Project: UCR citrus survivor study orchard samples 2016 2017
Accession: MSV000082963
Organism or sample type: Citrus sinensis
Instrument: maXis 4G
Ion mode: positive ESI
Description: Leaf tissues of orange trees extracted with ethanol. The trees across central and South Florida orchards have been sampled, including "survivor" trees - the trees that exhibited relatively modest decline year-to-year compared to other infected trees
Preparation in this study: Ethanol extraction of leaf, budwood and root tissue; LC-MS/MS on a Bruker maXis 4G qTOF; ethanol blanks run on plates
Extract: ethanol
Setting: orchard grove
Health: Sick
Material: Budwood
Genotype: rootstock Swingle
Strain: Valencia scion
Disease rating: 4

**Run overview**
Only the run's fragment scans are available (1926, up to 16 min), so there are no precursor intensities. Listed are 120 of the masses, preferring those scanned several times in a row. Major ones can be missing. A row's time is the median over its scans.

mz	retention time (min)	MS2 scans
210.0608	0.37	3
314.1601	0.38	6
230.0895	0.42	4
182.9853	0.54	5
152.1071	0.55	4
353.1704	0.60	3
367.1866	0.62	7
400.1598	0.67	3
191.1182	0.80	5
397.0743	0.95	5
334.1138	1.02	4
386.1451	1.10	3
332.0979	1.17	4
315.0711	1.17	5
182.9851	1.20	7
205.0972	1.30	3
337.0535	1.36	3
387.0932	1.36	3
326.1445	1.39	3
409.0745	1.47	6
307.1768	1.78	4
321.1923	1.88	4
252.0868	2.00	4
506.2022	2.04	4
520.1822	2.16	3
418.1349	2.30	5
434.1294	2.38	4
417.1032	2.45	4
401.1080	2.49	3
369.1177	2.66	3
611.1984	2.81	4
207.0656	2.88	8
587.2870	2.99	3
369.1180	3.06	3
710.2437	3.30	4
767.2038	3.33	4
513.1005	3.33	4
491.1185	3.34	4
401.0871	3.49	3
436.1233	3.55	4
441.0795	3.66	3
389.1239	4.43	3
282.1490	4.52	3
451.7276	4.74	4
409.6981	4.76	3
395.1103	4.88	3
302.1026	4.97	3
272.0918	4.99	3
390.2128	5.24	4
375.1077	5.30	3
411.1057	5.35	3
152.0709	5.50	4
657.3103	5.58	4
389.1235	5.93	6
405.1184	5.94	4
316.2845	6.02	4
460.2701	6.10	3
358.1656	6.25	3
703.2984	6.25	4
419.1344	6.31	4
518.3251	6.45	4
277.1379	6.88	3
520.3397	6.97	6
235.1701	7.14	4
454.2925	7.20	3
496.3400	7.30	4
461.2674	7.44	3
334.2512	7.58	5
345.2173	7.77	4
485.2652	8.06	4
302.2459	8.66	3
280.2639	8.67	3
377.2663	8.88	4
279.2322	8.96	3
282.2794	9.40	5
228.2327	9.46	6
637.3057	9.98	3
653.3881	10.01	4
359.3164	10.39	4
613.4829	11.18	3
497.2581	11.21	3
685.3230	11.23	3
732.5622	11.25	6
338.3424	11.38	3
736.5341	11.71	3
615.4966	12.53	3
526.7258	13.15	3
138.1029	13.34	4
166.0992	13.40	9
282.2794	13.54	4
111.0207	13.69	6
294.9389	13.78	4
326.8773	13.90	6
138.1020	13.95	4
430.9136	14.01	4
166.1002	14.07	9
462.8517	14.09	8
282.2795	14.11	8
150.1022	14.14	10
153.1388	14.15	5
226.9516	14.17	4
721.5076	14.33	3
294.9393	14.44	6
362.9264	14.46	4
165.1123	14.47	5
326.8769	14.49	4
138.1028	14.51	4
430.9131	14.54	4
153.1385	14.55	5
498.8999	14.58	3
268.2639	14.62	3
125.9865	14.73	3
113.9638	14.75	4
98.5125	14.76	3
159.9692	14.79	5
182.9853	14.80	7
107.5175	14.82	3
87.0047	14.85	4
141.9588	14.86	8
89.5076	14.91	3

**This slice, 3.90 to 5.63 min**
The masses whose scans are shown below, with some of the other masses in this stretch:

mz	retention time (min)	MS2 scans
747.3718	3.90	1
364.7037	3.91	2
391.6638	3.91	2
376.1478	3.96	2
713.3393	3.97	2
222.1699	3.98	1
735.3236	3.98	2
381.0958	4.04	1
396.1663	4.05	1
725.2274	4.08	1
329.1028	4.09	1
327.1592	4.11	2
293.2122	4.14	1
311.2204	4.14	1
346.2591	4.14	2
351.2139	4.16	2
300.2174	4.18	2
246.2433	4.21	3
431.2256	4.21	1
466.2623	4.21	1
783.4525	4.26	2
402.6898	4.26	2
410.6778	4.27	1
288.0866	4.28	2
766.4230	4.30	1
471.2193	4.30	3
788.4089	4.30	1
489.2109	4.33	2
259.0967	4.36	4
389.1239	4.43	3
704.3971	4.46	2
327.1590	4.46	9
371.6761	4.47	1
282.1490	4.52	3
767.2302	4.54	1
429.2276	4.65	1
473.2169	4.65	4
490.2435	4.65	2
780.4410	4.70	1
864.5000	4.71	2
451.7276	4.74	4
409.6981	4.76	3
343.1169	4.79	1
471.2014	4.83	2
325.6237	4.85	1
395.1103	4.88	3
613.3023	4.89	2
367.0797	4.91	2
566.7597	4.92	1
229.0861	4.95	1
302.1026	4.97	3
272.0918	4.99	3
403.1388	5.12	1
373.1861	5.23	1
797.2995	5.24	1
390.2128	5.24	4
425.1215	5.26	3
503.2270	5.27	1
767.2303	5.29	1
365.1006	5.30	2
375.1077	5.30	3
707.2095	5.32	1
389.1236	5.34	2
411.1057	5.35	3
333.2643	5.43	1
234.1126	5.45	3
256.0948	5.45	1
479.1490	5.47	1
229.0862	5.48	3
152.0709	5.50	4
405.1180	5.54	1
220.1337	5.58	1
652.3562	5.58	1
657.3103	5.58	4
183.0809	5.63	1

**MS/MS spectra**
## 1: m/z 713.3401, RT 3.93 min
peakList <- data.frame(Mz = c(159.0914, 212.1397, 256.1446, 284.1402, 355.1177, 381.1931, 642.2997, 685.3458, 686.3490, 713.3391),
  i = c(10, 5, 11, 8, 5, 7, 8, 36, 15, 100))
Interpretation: Likely formula C37H44N8O7 ([M+H]+, ion C37H45N8O7+). Likely class: Carboxylic acids and derivatives.
Assigned peaks:
- 713.3391: C37H45N8O7+ precursor
- 685.3458: C36H45N8O6+ loss of CO
- 642.2997: C34H40N7O6+ loss of C3H5NO
- 284.1402: C16H18N3O2+
- 256.1446: C15H18N3O+
- 212.1397: C10H18N3O2+
- 159.0914: C10H11N2+
Chance of each structure for C37H44N8O7 [M+H]+:
- CC1NC(=O)CNC(=O)CNC(=O)C(Cc2ccccc2)NC(=O)C(Cc2c[nH]c3ccccc23)NC(=O)C2CCCN2C(=O)C2CCCN2C1=O (in silico) 0.21
- not listed 0.79

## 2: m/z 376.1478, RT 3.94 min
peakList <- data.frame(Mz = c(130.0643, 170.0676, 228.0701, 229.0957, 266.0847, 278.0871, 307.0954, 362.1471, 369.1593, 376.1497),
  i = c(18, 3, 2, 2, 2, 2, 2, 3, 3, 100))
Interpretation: Likely formula C18H21N3O6 ([M+H]+, ion C18H22N3O6+). This scan alone may not settle the call.
Assigned peaks:
- 376.1497: C18H22N3O6+ precursor
- 229.0957: C13H13N2O2+
- 170.0676: C4H12NO6+
- 130.0643: C9H8N+
Chance of each structure for C18H21N3O6 [M+H]+:
- CC(NC(=O)CCC(NC(=O)Cc1c[nH]c2ccccc12)C(=O)O)C(=O)O (in silico) 0.08
- CCOC(=O)C(NC(=O)C(Cc1c[nH]c2ccccc12)=NO)C(=O)OCC 0.03
- not listed 0.89

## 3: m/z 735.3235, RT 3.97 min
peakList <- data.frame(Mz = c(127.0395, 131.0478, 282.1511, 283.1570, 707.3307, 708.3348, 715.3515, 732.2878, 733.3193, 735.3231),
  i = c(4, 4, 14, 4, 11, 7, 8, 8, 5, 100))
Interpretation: Appears at about the same time as scan 1, and the two masses fit one molecule, C37H44N8O7, as [M+H]+ there and [M+Na]+ here. The ion is then C37H44N8NaO7+.
Assigned peaks:
- 735.3231: C37H44N8NaO7+ precursor
- 707.3307: C36H44N8NaO6+ loss of CO
- 127.0395: C6H7O3+

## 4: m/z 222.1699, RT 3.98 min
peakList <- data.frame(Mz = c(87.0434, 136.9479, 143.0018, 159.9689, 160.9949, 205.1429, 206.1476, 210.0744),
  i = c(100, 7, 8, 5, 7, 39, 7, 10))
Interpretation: Ion formula probably C10H24NO4+.
Assigned peaks:
- 205.1429: C10H21O4+ loss of NH3
- 87.0434: C4H7O2+

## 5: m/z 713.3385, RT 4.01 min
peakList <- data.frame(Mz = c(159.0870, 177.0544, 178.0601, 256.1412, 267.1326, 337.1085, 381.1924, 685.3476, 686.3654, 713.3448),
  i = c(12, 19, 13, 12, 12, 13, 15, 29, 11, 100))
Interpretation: Likely formula C37H44N8O7 ([M+H]+, ion C37H45N8O7+). Likely class: Carboxylic acids and derivatives. This scan alone may not settle the call.
Assigned peaks:
- 713.3448: C37H45N8O7+ precursor
- 685.3476: C36H45N8O6+ loss of CO
- 177.0544: C10H9O3+
- 159.0870: C5H11N4O2+
Chance of each structure for C37H44N8O7 [M+H]+:
- CC1NC(=O)CNC(=O)CNC(=O)C(Cc2ccccc2)NC(=O)C(Cc2c[nH]c3ccccc23)NC(=O)C2CCCN2C(=O)C2CCCN2C1=O (in silico) 0.17
- not listed 0.83

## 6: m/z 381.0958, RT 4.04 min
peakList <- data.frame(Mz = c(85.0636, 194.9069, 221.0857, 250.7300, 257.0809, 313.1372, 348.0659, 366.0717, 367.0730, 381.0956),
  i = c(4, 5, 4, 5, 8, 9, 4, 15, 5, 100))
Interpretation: Ion formula probably C19H18NaO7+. This scan alone may not settle the call.

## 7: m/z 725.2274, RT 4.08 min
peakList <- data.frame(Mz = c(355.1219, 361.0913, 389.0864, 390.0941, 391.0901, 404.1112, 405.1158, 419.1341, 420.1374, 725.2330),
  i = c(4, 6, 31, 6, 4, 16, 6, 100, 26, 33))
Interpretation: Tentatively Natsudaidain 3-(4-O-3-hydroxy-3-methylglutaroylglucoside), COc1ccc(-c2oc3c(OC)c(OC)c(OC)c(OC)c3c(=O)c2OC2OC(CO)C(OC(=O)CC(C)(O)CC(=O)O)C(O)C2O)cc1OC or a related isomer (C33H40O18, [M+H]+). Likely class: Flavonoids.
Assigned peaks:
- 725.2330: C33H41O18+ precursor
- 419.1341: C21H23O9+
- 389.0864: C19H17O9+
- 361.0913: C18H17O8+
Chance of each structure for C33H40O18 [M+H]+:
- Natsudaidain 3-(4-O-3-hydroxy-3-methylglutaroylglucoside), COc1ccc(-c2oc3c(OC)c(OC)c(OC)c(OC)c3c(=O)c2OC2OC(CO)C(OC(=O)CC(C)(O)CC(=O)O)C(O)C2O)cc1OC 0.43
- COc1ccc(-c2oc3c(OC)c(OC)c(OC)c(OC)c3c(=O)c2OC2OC(COC(=O)CC(C)(O)CC(=O)O)C(O)C(O)C2O)cc1OC 0.36
- not listed 0.21

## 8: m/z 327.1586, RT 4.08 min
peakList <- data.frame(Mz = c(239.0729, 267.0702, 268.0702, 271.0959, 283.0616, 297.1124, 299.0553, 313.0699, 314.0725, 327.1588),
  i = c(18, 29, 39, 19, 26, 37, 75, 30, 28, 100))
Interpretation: Ion formula probably C20H23O4+. Some main peaks are unassigned, so the spectrum may be mixed.

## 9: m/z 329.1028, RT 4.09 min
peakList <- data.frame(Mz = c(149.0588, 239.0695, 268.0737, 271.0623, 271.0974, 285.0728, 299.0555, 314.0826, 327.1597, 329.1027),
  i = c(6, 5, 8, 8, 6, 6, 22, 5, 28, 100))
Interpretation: Likely formula C18H16O6 ([M+H]+, ion C18H17O6+). Likely class: Flavonoids.
Assigned peaks:
- 329.1027: C18H17O6+ precursor
- 299.0555: C16H11O6+ loss of C2H6
- 271.0974: C16H15O4+ loss of C2H2O2
- 271.0623: C15H11O5+ loss of C3H6O
- 239.0695: C15H11O3+ loss of C3H6O3
- 149.0588: C9H9O2+

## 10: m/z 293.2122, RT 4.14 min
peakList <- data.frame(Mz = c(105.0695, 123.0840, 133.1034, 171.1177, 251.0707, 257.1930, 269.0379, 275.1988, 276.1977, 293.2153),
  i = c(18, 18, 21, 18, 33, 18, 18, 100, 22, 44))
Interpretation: Ion formula probably C18H29O3+. Some main peaks are unassigned, so the spectrum may be mixed.

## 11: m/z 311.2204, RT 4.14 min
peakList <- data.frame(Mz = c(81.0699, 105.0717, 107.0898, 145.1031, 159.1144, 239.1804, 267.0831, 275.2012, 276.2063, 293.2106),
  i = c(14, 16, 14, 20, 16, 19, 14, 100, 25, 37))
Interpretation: Composition C18H31O4+; not identified further.
Assigned peaks:
- 293.2106: C18H29O3+ loss of H2O
- 275.2012: C18H27O2+ loss of 2 H2O
- 239.1804: C18H23+
- 81.0699: C6H9+

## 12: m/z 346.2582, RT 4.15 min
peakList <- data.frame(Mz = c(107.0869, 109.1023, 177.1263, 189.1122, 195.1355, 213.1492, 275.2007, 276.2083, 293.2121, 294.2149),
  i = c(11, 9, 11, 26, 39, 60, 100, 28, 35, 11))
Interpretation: Ion formula probably C18H36NO5+.
Assigned peaks:
- 293.2121: C18H29O3+ loss of 2 H2O + NH3
- 275.2007: C18H27O2+
- 213.1492: C12H21O3+
- 189.1122: C9H17O4+
- 177.1263: C12H17O+
- 109.1023: C8H13+
- 107.0869: C8H11+

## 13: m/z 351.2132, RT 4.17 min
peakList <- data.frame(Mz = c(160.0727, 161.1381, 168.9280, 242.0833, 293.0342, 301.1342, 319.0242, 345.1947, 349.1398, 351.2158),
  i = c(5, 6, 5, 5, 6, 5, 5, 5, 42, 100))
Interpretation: Ion formula probably C18H32NaO5+. Another ion of the same compound would help confirm this.

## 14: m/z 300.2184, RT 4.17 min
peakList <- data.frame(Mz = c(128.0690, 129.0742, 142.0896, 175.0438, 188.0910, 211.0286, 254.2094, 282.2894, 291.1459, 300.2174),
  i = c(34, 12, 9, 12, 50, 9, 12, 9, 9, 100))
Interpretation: Ion formula probably C16H30NO4+.

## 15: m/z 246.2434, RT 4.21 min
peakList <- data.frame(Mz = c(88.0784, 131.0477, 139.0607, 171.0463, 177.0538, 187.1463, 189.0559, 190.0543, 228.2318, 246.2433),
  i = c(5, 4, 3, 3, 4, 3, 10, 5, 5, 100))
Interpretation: Composition C14H32NO2+; not identified further. This scan alone may not settle the call.

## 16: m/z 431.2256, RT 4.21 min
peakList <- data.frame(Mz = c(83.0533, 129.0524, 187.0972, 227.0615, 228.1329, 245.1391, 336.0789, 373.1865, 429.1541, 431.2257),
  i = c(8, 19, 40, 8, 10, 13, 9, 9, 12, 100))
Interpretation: Ion formula probably C21H35O9+. This scan alone may not settle the call.

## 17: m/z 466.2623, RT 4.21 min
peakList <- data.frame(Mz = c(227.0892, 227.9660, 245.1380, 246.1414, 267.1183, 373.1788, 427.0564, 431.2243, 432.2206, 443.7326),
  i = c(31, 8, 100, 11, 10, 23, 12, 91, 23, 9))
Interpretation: Ion formula probably C21H40NO10+. This scan alone may not settle the call.
Assigned peaks:
- 432.2206: C20H34NO9+
- 431.2243: C21H35O9+ loss of H2O + NH3
- 245.1380: C12H21O5+

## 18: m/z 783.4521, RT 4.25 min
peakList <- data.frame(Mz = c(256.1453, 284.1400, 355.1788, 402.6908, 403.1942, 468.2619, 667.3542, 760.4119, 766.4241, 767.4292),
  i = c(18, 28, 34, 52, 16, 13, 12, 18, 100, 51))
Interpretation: Ion formula probably C38H59N10O8+. Another ion of the same compound would help confirm this.
Assigned peaks:
- 766.4241: C38H56N9O8+ loss of NH3
- 667.3542: C33H47N8O7+
- 284.1400: C16H18N3O2+
- 256.1453: C15H18N3O+

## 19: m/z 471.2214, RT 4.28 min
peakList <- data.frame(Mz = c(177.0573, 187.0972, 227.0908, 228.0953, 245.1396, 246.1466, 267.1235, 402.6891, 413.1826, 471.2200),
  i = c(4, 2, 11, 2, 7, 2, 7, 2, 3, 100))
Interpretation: Likely formula C21H36O10 ([M+Na]+, ion C21H36NaO10+). This scan alone may not settle the call.
Assigned peaks:
- 471.2200: C21H36NaO10+ precursor
- 267.1235: C14H19O5+
- 245.1396: C12H21O5+
- 187.0972: C9H15O4+

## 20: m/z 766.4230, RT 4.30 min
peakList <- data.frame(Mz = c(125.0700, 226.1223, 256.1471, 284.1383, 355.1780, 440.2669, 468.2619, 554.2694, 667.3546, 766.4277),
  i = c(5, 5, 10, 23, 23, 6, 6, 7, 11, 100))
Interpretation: Likely formula C38H55N9O8 ([M+H]+, ion C38H56N9O8+). Likely class: Carboxylic acids and derivatives. This scan alone may not settle the call.
Assigned peaks:
- 766.4277: C38H56N9O8+ precursor
- 667.3546: C33H47N8O7+ loss of C5H9NO
- 226.1223: C15H16NO+

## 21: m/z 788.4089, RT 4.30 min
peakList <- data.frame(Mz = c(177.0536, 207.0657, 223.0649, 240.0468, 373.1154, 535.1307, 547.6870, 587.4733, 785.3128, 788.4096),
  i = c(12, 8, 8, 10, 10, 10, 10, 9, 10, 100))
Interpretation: Elutes with scan 20, and together they fit one molecule, C38H55N9O8, as [M+H]+ there and [M+Na]+ here. The ion is then C38H55N9NaO8+.
Assigned peaks:
- 788.4096: C38H55N9NaO8+ precursor
- 535.1307: C21H20N8NaO8+

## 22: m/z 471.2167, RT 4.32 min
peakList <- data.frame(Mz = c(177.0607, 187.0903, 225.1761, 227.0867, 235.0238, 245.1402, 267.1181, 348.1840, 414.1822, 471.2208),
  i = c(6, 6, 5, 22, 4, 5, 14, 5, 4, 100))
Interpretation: Ion formula probably C21H36NaO10+. This scan alone may not settle the call.

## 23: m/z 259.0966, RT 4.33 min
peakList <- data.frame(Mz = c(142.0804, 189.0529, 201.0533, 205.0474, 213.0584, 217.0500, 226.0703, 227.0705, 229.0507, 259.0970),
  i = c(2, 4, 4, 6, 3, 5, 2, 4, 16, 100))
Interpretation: Likely formula C15H14O4 ([M+H]+, ion C15H15O4+).
Assigned peaks:
- 259.0970: C15H15O4+ precursor
- 229.0507: C13H9O4+ loss of C2H6
- 227.0705: C14H11O3+ loss of CH4O
- 217.0500: C12H9O4+ loss of C3H6
- 201.0533: C12H9O3+ loss of C3H6O
Chance of each structure for C15H14O4 [M+H]+:
- Xanthoxyletin, COc1c2c(cc3oc(=O)ccc13)OC(C)(C)C=C2 0.24
- 5-Methoxyseselin, COc1cc2c(c3oc(=O)ccc13)C=CC(C)(C)O2 0.07
- not listed 0.69

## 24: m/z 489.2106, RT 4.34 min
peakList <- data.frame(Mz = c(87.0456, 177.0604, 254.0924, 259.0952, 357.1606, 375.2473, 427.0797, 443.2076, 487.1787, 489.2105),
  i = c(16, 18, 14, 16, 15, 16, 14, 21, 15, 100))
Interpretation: Ion formula probably C26H33O9+. This scan alone may not settle the call.

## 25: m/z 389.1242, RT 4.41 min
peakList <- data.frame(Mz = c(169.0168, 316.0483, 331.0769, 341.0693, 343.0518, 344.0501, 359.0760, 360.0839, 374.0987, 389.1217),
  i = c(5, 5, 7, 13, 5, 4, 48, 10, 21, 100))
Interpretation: Likely formula C20H20O8 ([M+H]+, ion C20H21O8+).
Assigned peaks:
- 389.1217: C20H21O8+ precursor
- 359.0760: C18H15O8+ loss of C2H6

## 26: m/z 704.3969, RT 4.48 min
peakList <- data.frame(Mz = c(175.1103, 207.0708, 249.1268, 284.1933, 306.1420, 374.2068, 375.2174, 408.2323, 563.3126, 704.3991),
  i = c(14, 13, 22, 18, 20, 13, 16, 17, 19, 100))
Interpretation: Likely formula C34H53N7O9 ([M+H]+, ion C34H54N7O9+). This scan alone may not settle the call.
Assigned peaks:
- 704.3991: C34H54N7O9+ precursor
- 306.1420: C10H20N5O6+
- 284.1933: C9H26N5O5+
- 249.1268: C18H17O+

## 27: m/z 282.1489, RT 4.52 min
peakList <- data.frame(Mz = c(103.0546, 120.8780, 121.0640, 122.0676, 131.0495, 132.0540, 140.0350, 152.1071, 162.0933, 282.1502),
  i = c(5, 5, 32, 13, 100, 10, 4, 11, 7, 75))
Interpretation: Ion formula probably C18H20NO2+. This scan alone may not settle the call.
Assigned peaks:
- 282.1502: C18H20NO2+ precursor
- 152.1071: C9H14NO+
- 131.0495: C9H7O+
- 121.0640: C8H9O+
- 103.0546: C8H7+

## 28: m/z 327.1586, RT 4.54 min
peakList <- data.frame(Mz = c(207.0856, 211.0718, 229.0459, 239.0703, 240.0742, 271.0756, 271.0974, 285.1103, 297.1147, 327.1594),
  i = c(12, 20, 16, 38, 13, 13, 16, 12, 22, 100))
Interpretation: Ion formula probably C20H23O4+.

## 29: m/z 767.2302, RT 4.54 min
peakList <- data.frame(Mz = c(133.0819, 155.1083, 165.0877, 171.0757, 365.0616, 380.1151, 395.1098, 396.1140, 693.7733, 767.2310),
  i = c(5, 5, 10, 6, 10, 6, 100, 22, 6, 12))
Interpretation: Ion formula probably C40H40NaO14+. This scan alone may not settle the call.
Assigned peaks:
- 767.2310: C40H40NaO14+ precursor
- 165.0877: C8H14NaO2+

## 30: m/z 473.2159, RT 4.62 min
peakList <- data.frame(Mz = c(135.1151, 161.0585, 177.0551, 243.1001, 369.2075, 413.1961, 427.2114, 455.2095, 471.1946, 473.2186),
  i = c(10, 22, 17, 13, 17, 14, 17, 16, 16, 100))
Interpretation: Ion formula probably C26H33O8+.
Assigned peaks:
- 473.2186: C26H33O8+ precursor
- 455.2095: C26H31O7+ loss of H2O
- 427.2114: C25H31O6+ loss of CH2O2
- 413.1961: C24H29O6+ loss of C2H4O2
- 369.2075: C23H29O4+
- 243.1001: C15H15O3+
- 177.0551: C10H9O3+
- 161.0585: C10H9O2+
Chance of each structure for C26H32O8 [M+H]+:
- Obacunoic acid, CC(C)(O)C1CC(=O)C2(C)C(CCC3(C)C(c4ccoc4)OC(=O)C4OC432)C1(C)C=CC(=O)O 0.18
- CC1(C)OC2CC(=O)OCC23C1CC(O)C1(C)C3CCC2(C)C(c3ccoc3)OC(=O)C3OC321 0.16
- Isoobacunoic acid, CC1(C)OC(CC(=O)O)C2(C)C1CC(=O)C1(C)C2CCC2(C)C(c3ccoc3)OC(=O)C3OC321 0.05
- not listed 0.61

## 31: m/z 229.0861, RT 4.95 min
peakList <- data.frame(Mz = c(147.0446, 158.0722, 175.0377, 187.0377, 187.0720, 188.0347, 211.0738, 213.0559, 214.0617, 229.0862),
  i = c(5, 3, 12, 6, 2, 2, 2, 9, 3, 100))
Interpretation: Composition C14H13O3+; not identified further.
Assigned peaks:
- 229.0862: C14H13O3+ precursor
- 213.0559: C13H9O3+ loss of CH4
- 211.0738: C14H11O2+ loss of H2O
- 187.0377: C11H7O3+ loss of C3H6
- 175.0377: C10H7O3+ loss of C4H6
- 147.0446: C9H7O2+ loss of C5H6O

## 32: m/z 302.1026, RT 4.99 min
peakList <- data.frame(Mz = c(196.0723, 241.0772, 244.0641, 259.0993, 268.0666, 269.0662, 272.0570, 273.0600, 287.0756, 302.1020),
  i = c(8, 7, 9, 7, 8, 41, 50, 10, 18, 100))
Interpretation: Likely formula C16H15NO5 ([M+H]+, ion C16H16NO5+). Likely class: Quinolines and derivatives.
Assigned peaks:
- 302.1020: C16H16NO5+ precursor
- 272.0570: C14H10NO5+ loss of C2H6
Chance of each structure for C16H15NO5 [M+H]+:
- Citrusinine I, COc1cc(O)c2c(=O)c3cccc(O)c3n(C)c2c1OC 0.22
- 1,5-dihydroxy-2,3-dimethoxy-10-methyl-9-acridone, COc1cc2c(c(O)c1OC)c(=O)c1cccc(O)c1n2C 0.07
- Citpressine I, COc1cc(O)c2c(=O)c3ccc(O)c(OC)c3n(C)c2c1 0.05
- not listed 0.66

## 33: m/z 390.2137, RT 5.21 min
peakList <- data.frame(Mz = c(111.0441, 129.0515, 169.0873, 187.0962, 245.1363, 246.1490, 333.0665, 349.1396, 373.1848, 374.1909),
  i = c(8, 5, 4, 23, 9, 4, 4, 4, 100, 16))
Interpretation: Likely formula C18H28O8 ([M+NH4]+, ion C18H32NO8+).
Assigned peaks:
- 373.1848: C18H29O8+ loss of NH3
- 187.0962: C9H15O4+
- 169.0873: C9H13O3+
- 111.0441: C6H7O2+
Chance of each structure for C18H28O8 [M+NH4]+:
- O=C1CCCCC(=O)OCCCOC(=O)CCCCC(=O)OCCCO1 (in silico) 0.09
- CC1COC(=O)CCCCC(=O)OC(C)COC(=O)CCCCC(=O)O1 (in silico) 0.05
- CC1COC(=O)CCCCC(=O)OCC(C)OC(=O)CCCCC(=O)O1 (in silico) 0.03
- not listed 0.83

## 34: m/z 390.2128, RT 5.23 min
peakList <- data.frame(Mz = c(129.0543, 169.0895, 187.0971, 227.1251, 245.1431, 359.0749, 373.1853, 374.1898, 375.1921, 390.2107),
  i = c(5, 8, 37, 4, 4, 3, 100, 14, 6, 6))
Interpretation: Likely formula C18H28O8 ([M+NH4]+, ion C18H32NO8+).
Assigned peaks:
- 390.2107: C18H32NO8+ precursor
- 373.1853: C18H29O8+ loss of NH3
- 187.0971: C9H15O4+
- 129.0543: C6H9O3+
Chance of each structure for C18H28O8 [M+NH4]+:
- O=C1CCCCC(=O)OCCCOC(=O)CCCCC(=O)OCCCO1 (in silico) 0.09
- CC1COC(=O)CCCCC(=O)OC(C)COC(=O)CCCCC(=O)O1 (in silico) 0.05
- CC1COC(=O)CCCCC(=O)OCC(C)OC(=O)CCCCC(=O)O1 (in silico) 0.03
- not listed 0.83

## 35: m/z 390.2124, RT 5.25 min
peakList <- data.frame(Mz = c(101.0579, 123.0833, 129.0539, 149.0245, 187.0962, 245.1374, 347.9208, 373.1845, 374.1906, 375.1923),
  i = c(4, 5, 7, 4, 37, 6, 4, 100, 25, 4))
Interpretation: Likely formula C18H28O8 ([M+NH4]+, ion C18H32NO8+).
Assigned peaks:
- 373.1845: C18H29O8+ loss of NH3
- 245.1374: C12H21O5+
- 187.0962: C9H15O4+
- 149.0245: C8H5O3+
- 129.0539: C6H9O3+
Chance of each structure for C18H28O8 [M+NH4]+:
- O=C1CCCCC(=O)OCCCOC(=O)CCCCC(=O)OCCCO1 (in silico) 0.09
- CC1COC(=O)CCCCC(=O)OC(C)COC(=O)CCCCC(=O)O1 (in silico) 0.05
- CC1COC(=O)CCCCC(=O)OCC(C)OC(=O)CCCCC(=O)O1 (in silico) 0.03
- not listed 0.83

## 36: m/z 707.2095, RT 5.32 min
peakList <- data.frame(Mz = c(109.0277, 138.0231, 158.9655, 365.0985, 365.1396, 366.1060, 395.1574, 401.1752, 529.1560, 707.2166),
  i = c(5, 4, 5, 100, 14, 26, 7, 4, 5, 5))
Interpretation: Tentatively 6-Demethoxytangeretin, COc1ccc(-c2cc(=O)c3c(OC)cc(OC)c(OC)c3o2)cc1 or a related isomer (C19H18O6, [2M+Na]+). Another ion of the same compound would help confirm this.
Assigned peaks:
- 707.2166: C38H36NaO12+ precursor
- 109.0277: C6H5O2+

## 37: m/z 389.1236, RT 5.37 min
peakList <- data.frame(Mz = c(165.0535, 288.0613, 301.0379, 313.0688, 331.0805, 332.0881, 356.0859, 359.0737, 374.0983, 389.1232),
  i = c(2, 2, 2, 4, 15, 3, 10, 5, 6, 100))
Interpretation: Artemetin, COc1ccc(-c2oc3cc(OC)c(OC)c(O)c3c(=O)c2OC)cc1OC or a close isomer (C20H20O8, [M+H]+). Likely class: Flavonoids.
Assigned peaks:
- 389.1232: C20H21O8+ precursor
- 359.0737: C18H15O8+ loss of C2H6
- 331.0805: C17H15O7+ loss of C3H6O
- 313.0688: C17H13O6+ loss of C3H8O2
- 165.0535: C9H9O3+
Chance of each structure for C20H20O8 [M+H]+:
- Artemetin, COc1ccc(-c2oc3cc(OC)c(OC)c(O)c3c(=O)c2OC)cc1OC 0.21
- not listed 0.79

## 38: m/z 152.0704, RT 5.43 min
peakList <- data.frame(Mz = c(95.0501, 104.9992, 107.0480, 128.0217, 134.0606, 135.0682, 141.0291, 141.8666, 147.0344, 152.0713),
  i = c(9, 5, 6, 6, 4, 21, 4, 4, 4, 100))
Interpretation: Likely formula C8H9NO2 ([M+H]+, ion C8H10NO2+).
Assigned peaks:
- 152.0713: C8H10NO2+ precursor
- 134.0606: C8H8NO+ loss of H2O
- 107.0480: C7H7O+ loss of CH3NO
- 95.0501: C6H7O+ loss of C2H3NO
Chance of each structure for C8H9NO2 [M+H]+:
- CC1=CC(=NO)C(C)=CC1=O 0.17
- CC1=C(C)C(=NO)C=CC1=O 0.17
- not listed 0.66

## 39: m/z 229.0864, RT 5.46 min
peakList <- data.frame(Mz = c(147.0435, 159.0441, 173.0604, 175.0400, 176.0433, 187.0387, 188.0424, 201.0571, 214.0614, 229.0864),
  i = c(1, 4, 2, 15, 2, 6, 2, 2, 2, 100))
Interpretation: Likely formula C14H12O3 ([M+H]+, ion C14H13O3+).
Assigned peaks:
- 229.0864: C14H13O3+ precursor
- 187.0387: C11H7O3+ loss of C3H6
- 175.0400: C10H7O3+ loss of C4H6
- 173.0604: C11H9O2+ loss of C3H4O
- 159.0441: C10H7O2+ loss of C4H6O
- 147.0435: C9H7O2+ loss of C5H6O
Chance of each structure for C14H12O3 [M+H]+:
- Seselin, CC1(C)C=Cc2c(ccc3ccc(=O)oc23)O1 0.19
- Xanthyletin, CC1(C)C=Cc2cc3ccc(=O)oc3cc2O1 0.11
- not listed 0.70

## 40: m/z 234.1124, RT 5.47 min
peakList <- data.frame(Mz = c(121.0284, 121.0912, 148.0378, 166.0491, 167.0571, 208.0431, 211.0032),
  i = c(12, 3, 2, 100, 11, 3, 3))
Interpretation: Likely formula C13H15NO3 ([M+H]+, ion C13H16NO3+).
Assigned peaks:
- 166.0491: C8H8NO3+ loss of C5H8
- 121.0284: C7H5O2+
Chance of each structure for C13H15NO3 [M+H]+:
- 2-hydroxyimino-1-[4-(3-methylbut-2-enoxy)phenyl]ethanone, CC(C)=CCOc1ccc(C(=O)C=NO)cc1 0.12
- not listed 0.88

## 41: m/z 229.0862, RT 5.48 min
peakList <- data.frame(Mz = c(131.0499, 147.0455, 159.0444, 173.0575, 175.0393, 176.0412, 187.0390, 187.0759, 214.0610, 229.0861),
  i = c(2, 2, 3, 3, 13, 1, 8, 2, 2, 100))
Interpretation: Composition C14H13O3+; not identified further. Likely class: Coumarins and derivatives.
Assigned peaks:
- 229.0861: C14H13O3+ precursor
- 187.0759: C12H11O2+ loss of C2H2O
- 187.0390: C11H7O3+ loss of C3H6
- 175.0393: C10H7O3+ loss of C4H6
- 159.0444: C10H7O2+ loss of C4H6O
- 147.0455: C9H7O2+ loss of C5H6O
- 131.0499: C9H7O+ loss of C5H6O2

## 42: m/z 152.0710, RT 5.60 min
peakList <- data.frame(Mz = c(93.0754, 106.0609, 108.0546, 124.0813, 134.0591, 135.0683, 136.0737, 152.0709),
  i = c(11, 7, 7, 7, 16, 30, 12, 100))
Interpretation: Likely formula C8H9NO2 ([M+H]+, ion C8H10NO2+).
Assigned peaks:
- 152.0709: C8H10NO2+ precursor
- 134.0591: C8H8NO+ loss of H2O
Chance of each structure for C8H9NO2 [M+H]+:
- CCC1=CC(=NO)C=CC1=O 0.20
- CC1=C(C)C(=NO)C=CC1=O 0.05
- 2-Amino-3-methylbenzoic acid, Cc1cccc(C(=O)O)c1N 0.04
- not listed 0.71

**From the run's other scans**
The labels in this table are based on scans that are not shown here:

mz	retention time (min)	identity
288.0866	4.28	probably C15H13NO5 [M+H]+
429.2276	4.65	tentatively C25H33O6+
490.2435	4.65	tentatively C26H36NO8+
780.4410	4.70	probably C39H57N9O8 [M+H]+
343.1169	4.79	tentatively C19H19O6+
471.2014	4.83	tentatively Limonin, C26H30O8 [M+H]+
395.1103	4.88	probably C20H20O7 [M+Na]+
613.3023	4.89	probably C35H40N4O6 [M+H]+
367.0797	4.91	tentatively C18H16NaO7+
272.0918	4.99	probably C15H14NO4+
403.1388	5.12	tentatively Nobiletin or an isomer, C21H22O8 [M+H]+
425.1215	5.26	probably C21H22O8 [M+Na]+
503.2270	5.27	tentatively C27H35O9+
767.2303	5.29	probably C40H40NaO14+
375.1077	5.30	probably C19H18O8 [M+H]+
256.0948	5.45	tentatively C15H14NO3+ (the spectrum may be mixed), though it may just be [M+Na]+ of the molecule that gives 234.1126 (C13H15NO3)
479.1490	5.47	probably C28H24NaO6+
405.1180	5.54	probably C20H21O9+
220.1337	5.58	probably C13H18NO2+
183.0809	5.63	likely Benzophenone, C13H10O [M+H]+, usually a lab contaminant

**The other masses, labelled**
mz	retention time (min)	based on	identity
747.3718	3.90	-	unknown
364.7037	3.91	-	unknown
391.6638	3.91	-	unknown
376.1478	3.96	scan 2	probably C18H21N3O6 [M+H]+
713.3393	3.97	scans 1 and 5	probably C37H44N8O7 [M+H]+
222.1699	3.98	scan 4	tentatively C10H24NO4+
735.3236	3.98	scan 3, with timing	probably [M+Na]+ of the molecule that gives 713.3393 (C37H44N8O7)
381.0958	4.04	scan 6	tentatively C19H18NaO7+
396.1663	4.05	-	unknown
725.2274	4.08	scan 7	tentatively Natsudaidain 3-(4-O-3-hydroxy-3-methylglutaroylglucoside) or an isomer, C33H40O18 [M+H]+
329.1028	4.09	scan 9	probably C18H16O6 [M+H]+
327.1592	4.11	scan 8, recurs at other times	tentatively C20H23O4+ (the spectrum may be mixed) (perhaps background, or a peak's tail)
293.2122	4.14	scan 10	tentatively C18H29O3+ (the spectrum may be mixed)
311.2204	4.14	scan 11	C18H31O4+
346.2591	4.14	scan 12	tentatively C18H36NO5+
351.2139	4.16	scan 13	tentatively C18H32NaO5+
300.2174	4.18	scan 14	tentatively C16H30NO4+
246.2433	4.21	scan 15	probably C14H32NO2+
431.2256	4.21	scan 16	tentatively C21H35O9+
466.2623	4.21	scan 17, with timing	probably [M+NH4]+ of the molecule that gives 471.2193 (C21H36O10)
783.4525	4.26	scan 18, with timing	probably [M+NH4]+ of the molecule that gives 766.4230 (C38H55N9O8)
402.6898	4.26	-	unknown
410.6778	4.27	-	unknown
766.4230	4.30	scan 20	probably C38H55N9O8 [M+H]+
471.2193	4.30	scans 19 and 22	probably C21H36O10 [M+Na]+
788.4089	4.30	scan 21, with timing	probably [M+Na]+ of the molecule that gives 766.4230 (C38H55N9O8)
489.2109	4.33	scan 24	tentatively C26H33O9+
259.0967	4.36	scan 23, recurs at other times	probably C15H14O4 [M+H]+ (perhaps background, or a peak's tail)
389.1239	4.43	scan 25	probably C20H20O8 [M+H]+
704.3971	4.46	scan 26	probably C34H53N7O9 [M+H]+
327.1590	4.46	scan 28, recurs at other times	tentatively C20H23O4+ (perhaps background, or a peak's tail)
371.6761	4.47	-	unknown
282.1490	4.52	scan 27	tentatively C18H20NO2+
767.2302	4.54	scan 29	tentatively C40H40NaO14+
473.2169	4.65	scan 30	tentatively C26H33O8+
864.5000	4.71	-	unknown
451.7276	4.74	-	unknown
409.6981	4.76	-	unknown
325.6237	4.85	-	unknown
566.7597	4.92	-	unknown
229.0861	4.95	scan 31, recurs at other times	C14H13O3+ (perhaps background, or a peak's tail)
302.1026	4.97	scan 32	probably C16H15NO5 [M+H]+
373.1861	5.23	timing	probably [M+H]+ of the molecule that gives 390.2128 (C18H28O8)
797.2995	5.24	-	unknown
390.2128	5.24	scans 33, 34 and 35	probably C18H28O8 [M+NH4]+
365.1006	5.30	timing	probably [M+Na]+ of the molecule that gives 707.2095 (tentatively 6-Demethoxytangeretin or an isomer)
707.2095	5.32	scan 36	tentatively 6-Demethoxytangeretin or an isomer, C19H18O6 [2M+Na]+
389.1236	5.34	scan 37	Artemetin or an isomer, C20H20O8 [M+H]+
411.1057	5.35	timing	probably [M+Na]+ of the molecule that gives 389.1236 (Artemetin or an isomer)
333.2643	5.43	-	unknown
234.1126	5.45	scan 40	probably C13H15NO3 [M+H]+
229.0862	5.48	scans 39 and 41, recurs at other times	probably C14H12O3 [M+H]+ (perhaps background, or a peak's tail)
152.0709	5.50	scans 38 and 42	probably C8H9NO2 [M+H]+
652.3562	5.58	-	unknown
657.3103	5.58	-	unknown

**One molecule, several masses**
- At 3.97 min, 2 masses probably come from one molecule, C37H44N8O7: 713.3393 [M+H]+ and 735.3236 [M+Na]+.
- At 4.30 min, 3 masses probably come from one molecule, C38H55N9O8: 766.4230 [M+H]+, 788.4089 [M+Na]+ and 783.4525 [M+NH4]+.
- At 4.30 min, 2 masses probably come from one molecule, C21H36O10: 471.2193 [M+Na]+ and 466.2623 [M+NH4]+.
- At 5.24 min, 2 masses probably come from one molecule, C18H28O8: 390.2128 [M+NH4]+ and 373.1861 [M+H]+.
- At 5.32 min, 2 masses probably come from one molecule, tentatively 6-Demethoxytangeretin or an isomer (C19H18O6): 707.2095 [2M+Na]+ and 365.1006 [M+Na]+.
- At 5.34 min, 2 masses probably come from one molecule, Artemetin or an isomer (C20H20O8): 389.1236 [M+H]+ and 411.1057 [M+Na]+.